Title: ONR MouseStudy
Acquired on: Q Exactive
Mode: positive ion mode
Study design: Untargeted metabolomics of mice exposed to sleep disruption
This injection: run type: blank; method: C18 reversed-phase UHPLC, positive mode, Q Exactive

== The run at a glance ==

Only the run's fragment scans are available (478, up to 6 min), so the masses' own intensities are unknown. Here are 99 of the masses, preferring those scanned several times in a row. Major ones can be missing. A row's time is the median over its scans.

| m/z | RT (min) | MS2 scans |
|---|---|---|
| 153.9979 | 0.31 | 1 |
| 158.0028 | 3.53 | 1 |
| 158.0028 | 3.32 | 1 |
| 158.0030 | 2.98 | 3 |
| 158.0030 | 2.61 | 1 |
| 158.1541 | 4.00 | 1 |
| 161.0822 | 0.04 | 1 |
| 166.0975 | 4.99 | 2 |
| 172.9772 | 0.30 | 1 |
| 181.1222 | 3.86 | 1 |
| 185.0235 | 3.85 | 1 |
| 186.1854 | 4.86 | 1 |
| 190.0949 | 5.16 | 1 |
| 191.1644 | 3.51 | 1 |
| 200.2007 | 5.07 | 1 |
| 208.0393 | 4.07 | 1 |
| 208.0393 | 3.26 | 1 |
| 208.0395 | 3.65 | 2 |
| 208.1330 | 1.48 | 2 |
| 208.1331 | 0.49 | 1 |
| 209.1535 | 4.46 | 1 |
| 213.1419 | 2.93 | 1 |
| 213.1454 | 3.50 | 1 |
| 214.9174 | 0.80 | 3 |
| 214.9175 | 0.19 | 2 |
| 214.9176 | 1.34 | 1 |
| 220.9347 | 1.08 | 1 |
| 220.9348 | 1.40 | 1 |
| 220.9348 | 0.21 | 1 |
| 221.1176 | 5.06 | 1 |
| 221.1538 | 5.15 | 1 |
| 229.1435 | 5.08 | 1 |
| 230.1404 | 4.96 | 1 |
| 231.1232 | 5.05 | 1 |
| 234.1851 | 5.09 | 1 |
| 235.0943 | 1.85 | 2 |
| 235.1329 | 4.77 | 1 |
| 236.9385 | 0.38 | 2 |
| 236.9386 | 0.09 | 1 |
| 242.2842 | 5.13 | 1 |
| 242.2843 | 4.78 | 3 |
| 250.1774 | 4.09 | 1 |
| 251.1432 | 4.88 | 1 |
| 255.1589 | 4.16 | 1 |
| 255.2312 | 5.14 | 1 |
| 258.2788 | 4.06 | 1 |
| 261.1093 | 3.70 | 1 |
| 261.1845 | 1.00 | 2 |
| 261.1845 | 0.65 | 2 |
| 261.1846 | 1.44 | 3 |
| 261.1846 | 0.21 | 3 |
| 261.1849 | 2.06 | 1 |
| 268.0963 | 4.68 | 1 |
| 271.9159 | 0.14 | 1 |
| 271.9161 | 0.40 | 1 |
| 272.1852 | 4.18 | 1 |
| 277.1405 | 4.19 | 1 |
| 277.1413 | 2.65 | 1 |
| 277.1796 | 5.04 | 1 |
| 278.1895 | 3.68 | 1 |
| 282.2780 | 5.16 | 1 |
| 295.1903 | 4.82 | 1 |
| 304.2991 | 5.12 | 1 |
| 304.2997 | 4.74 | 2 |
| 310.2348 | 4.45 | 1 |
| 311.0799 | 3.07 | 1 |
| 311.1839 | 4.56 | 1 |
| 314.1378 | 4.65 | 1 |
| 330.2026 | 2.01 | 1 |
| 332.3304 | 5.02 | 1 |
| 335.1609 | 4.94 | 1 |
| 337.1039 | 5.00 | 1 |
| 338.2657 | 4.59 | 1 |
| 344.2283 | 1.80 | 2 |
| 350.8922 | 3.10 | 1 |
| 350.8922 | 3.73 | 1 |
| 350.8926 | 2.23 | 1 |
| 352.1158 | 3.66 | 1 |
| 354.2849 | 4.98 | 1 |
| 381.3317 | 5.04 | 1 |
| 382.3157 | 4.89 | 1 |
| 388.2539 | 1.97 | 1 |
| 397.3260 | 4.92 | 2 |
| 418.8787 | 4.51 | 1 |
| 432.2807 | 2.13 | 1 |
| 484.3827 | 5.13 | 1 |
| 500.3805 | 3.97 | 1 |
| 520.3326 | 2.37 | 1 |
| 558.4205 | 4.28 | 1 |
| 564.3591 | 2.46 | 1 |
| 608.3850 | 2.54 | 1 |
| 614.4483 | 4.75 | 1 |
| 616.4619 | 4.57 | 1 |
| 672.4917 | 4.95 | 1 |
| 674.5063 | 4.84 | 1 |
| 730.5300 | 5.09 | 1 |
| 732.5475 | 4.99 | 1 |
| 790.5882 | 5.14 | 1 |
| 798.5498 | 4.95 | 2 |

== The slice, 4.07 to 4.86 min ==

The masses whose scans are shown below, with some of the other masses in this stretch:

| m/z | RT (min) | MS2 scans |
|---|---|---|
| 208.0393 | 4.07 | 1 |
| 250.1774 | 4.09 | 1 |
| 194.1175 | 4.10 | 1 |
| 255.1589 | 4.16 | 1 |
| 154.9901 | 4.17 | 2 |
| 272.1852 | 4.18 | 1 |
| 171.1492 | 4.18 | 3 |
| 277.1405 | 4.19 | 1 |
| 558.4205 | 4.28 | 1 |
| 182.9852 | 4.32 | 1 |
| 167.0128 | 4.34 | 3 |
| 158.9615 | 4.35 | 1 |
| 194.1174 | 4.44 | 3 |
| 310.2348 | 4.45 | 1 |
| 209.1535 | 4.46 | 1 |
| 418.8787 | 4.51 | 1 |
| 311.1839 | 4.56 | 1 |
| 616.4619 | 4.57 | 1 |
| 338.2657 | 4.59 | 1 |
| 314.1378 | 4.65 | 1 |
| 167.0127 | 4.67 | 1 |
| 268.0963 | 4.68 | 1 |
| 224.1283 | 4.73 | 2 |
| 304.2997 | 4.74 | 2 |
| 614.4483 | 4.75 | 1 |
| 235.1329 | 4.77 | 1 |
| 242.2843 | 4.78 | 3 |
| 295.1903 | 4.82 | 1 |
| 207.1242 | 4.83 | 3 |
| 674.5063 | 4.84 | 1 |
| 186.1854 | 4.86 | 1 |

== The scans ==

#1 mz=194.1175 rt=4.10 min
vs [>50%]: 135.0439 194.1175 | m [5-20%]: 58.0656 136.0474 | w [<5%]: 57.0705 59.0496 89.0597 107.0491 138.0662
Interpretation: [M]+ of C11H16NO2; best candidate, uncertain: (4-carboxyphenyl)methyl-trimethylazanium, C[N+](C)(C)Cc1ccc(C(=O)O)cc1.
Assigned peaks:
- m/z 57.0705 C4H9+
- m/z 58.0656 C3H8N+
- m/z 135.0439 C8H7O2+ loss of C3H9N
- m/z 194.1175 C11H16NO2+ (precursor)
Possible structures for C11H16NO2 [M]+ (probability):
- (4-carboxyphenyl)methyl-trimethylazanium, C[N+](C)(C)Cc1ccc(C(=O)O)cc1 0.56
- (3-carboxyphenyl)methyl-trimethylazanium, C[N+](C)(C)Cc1cccc(C(=O)O)c1 0.06
- other 0.38

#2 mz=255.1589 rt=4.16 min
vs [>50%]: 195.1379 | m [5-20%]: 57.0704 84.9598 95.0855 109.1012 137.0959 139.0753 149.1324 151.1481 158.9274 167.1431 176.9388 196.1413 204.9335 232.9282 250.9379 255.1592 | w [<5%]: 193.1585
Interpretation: Likely formula C14H22O4 ([M+H]+, ion C14H23O4+).
Assigned peaks:
- m/z 57.0704 C4H9+
- m/z 95.0855 C7H11+
- m/z 109.1012 C8H13+
- m/z 137.0959 C9H13O+
- m/z 139.0753 C8H11O2+
- m/z 149.1324 C11H17+
- m/z 151.1481 C11H19+
- m/z 167.1431 C11H19O+ loss of C3H4O3
- m/z 193.1585 C13H21O+ loss of CH2O3
- m/z 195.1379 C12H19O2+ loss of C2H4O2
- m/z 255.1592 C14H23O4+ (precursor)

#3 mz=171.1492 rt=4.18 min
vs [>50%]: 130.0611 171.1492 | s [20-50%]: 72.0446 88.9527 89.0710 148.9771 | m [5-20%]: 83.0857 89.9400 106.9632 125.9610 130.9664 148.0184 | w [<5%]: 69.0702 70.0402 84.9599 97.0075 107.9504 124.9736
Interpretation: Ion formula C9H19N2O+; adduct and structure open. This scan alone may not settle the call. Some main peaks are unassigned, so the spectrum may be mixed.

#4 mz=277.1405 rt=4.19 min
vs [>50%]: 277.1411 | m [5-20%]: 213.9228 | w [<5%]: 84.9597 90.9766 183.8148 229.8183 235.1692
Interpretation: Elutes with scan 2, and together they fit one molecule, C14H22O4, as [M+H]+ there and [M+Na]+ here. The ion is then C14H22NaO4+.

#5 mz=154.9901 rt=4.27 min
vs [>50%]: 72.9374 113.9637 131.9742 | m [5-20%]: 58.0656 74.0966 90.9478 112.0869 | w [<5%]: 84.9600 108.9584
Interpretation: Reads as inorganic or metal-containing ion.

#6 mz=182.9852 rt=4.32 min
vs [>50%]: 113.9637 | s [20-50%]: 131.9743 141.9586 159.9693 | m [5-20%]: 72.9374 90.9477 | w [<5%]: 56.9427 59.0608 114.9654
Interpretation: Reads as inorganic or metal-containing ion.

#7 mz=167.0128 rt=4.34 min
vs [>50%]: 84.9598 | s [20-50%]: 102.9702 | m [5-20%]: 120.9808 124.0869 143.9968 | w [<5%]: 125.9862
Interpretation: Reads as inorganic or metal-containing ion.

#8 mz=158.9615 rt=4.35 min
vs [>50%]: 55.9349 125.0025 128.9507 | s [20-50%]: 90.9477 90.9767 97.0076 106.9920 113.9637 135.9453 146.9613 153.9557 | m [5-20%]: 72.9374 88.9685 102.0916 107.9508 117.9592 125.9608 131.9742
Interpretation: Reads as salt cluster ion.

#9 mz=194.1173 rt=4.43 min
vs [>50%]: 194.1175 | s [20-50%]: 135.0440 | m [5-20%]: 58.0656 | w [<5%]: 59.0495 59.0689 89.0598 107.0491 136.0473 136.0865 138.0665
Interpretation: [M]+ of C11H16NO2; best candidate, uncertain: (4-carboxyphenyl)methyl-trimethylazanium, C[N+](C)(C)Cc1ccc(C(=O)O)cc1.
Assigned peaks:
- m/z 58.0656 C3H8N+
- m/z 135.0440 C8H7O2+ loss of C3H9N
- m/z 194.1175 C11H16NO2+ (precursor)
Possible structures for C11H16NO2 [M]+ (probability):
- (4-carboxyphenyl)methyl-trimethylazanium, C[N+](C)(C)Cc1ccc(C(=O)O)cc1 0.56
- (3-carboxyphenyl)methyl-trimethylazanium, C[N+](C)(C)Cc1cccc(C(=O)O)c1 0.06
- other 0.38

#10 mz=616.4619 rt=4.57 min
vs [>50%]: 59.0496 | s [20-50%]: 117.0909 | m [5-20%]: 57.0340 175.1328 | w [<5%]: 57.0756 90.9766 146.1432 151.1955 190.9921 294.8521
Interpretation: Likely PPG (10), CC(O)COC(C)COC(C)COC(C)COC(C)COC(C)COC(C)COC(C)COC(C)COC(C)CO (C30H62O11, [M+NH4]+). Class: Organooxygen compounds.
Assigned peaks:
- m/z 57.0340 C3H5O+
- m/z 59.0496 C3H7O+
- m/z 117.0909 C6H13O2+
- m/z 175.1328 C9H19O3+
Possible structures for C30H62O11 [M+NH4]+ (probability):
- PPG (10), CC(O)COC(C)COC(C)COC(C)COC(C)COC(C)COC(C)COC(C)COC(C)COC(C)CO 0.81
- CC(O)COC(C)COC(C)COC(C)COC(C)COCC(C)OCC(C)OCC(C)OCC(C)OCC(C)O 0.06
- other 0.13

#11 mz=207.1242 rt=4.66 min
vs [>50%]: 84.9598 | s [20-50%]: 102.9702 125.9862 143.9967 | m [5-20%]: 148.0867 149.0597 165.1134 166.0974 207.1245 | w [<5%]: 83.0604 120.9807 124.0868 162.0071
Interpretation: Tentative composition C10H15N4O+. This spectrum alone may not be enough to confirm it. Some main peaks are unassigned, so the spectrum may be mixed.

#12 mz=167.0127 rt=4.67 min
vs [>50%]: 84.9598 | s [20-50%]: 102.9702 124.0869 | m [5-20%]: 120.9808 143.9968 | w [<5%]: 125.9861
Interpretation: Probably not a sample metabolite as such: calcium adduct ion, CaC5H7N2O2+.

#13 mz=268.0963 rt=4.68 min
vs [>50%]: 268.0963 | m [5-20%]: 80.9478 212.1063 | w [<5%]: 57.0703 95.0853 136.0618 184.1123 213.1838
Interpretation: Tentative composition C16H14NO3+.

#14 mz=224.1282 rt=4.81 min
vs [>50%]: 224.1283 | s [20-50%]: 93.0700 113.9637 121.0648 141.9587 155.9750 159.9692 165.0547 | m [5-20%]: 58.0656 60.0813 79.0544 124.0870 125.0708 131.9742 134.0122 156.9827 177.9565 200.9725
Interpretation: Ion formula C12H18NO3+; adduct and structure open.

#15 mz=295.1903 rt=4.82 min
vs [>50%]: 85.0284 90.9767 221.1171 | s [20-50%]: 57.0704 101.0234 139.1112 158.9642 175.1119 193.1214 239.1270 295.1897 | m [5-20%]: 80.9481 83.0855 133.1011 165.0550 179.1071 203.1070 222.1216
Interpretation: Likely formula C17H26O4 ([M+H]+, ion C17H27O4+).
Assigned peaks:
- m/z 57.0704 C4H9+
- m/z 83.0855 C6H11+
- m/z 85.0284 C4H5O2+
- m/z 101.0234 C4H5O3+
- m/z 133.1011 C10H13+
- m/z 139.1112 C9H15O+
- m/z 165.0550 C9H9O3+
- m/z 175.1119 C12H15O+
- m/z 179.1071 C11H15O2+
- m/z 193.1214 C12H17O2+
- m/z 221.1171 C13H17O3+ loss of C4H10O
- m/z 239.1270 C13H19O4+ loss of C4H8
- m/z 295.1897 C17H27O4+ (precursor)

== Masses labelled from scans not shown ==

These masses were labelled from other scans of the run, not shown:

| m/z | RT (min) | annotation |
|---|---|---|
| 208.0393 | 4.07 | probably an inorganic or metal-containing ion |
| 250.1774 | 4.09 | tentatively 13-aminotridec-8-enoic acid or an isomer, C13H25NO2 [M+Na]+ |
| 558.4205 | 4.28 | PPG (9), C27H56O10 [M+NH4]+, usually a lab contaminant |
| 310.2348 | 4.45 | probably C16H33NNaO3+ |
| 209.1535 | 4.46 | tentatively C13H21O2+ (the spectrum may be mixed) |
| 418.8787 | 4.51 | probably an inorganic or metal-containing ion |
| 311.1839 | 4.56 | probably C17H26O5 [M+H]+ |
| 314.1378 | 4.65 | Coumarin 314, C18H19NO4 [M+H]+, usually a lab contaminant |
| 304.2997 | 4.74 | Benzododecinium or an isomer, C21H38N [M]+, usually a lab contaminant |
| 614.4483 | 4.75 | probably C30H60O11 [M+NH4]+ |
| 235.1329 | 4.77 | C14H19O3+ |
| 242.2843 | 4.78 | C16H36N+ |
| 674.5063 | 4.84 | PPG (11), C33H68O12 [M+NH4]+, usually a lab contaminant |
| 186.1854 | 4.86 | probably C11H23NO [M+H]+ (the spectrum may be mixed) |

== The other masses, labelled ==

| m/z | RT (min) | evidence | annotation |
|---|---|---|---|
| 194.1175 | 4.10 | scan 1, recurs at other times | tentatively (4-carboxyphenyl)methyl-trimethylazanium, C11H16NO2 [M]+, usually a lab contaminant (perhaps background, or a peak's tail) |
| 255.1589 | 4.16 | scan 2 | probably C14H22O4 [M+H]+ |
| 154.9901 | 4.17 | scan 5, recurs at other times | probably an inorganic or metal-containing ion (perhaps background, or a peak's tail) |
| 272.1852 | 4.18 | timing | probably [M+NH4]+ of the molecule that gives 255.1589 (C14H22O4) |
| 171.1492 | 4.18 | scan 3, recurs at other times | probably C9H19N2O+ (the spectrum may be mixed) (perhaps background, or a peak's tail) |
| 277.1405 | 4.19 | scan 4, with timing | probably [M+Na]+ of the molecule that gives 255.1589 (C14H22O4) |
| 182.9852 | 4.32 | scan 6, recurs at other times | probably an inorganic or metal-containing ion (perhaps background, or a peak's tail) |
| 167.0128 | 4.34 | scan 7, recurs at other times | probably an inorganic or metal-containing ion (perhaps background, or a peak's tail) |
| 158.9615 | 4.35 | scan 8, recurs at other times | probably a salt cluster ion (perhaps background, or a peak's tail) |
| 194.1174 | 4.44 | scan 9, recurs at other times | tentatively (4-carboxyphenyl)methyl-trimethylazanium, C11H16NO2 [M]+, usually a lab contaminant (perhaps background, or a peak's tail) |
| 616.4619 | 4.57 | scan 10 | likely PPG (10), C30H62O11 [M+NH4]+, usually a lab contaminant |
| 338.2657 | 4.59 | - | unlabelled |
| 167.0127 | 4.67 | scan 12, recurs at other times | probably a calcium adduct ion (perhaps background, or a peak's tail) |
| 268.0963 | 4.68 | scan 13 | tentatively C16H14NO3+ |
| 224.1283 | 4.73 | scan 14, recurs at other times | probably C12H18NO3+ (perhaps background, or a peak's tail) |
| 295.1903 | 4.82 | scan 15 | probably C17H26O4 [M+H]+ |
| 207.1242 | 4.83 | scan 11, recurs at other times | tentatively C10H15N4O+ (the spectrum may be mixed) (perhaps background, or a peak's tail) |

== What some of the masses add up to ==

- At 4.16 min, 3 masses probably come from one molecule, C14H22O4: 255.1589 [M+H]+, 277.1405 [M+Na]+ and 272.1852 [M+NH4]+.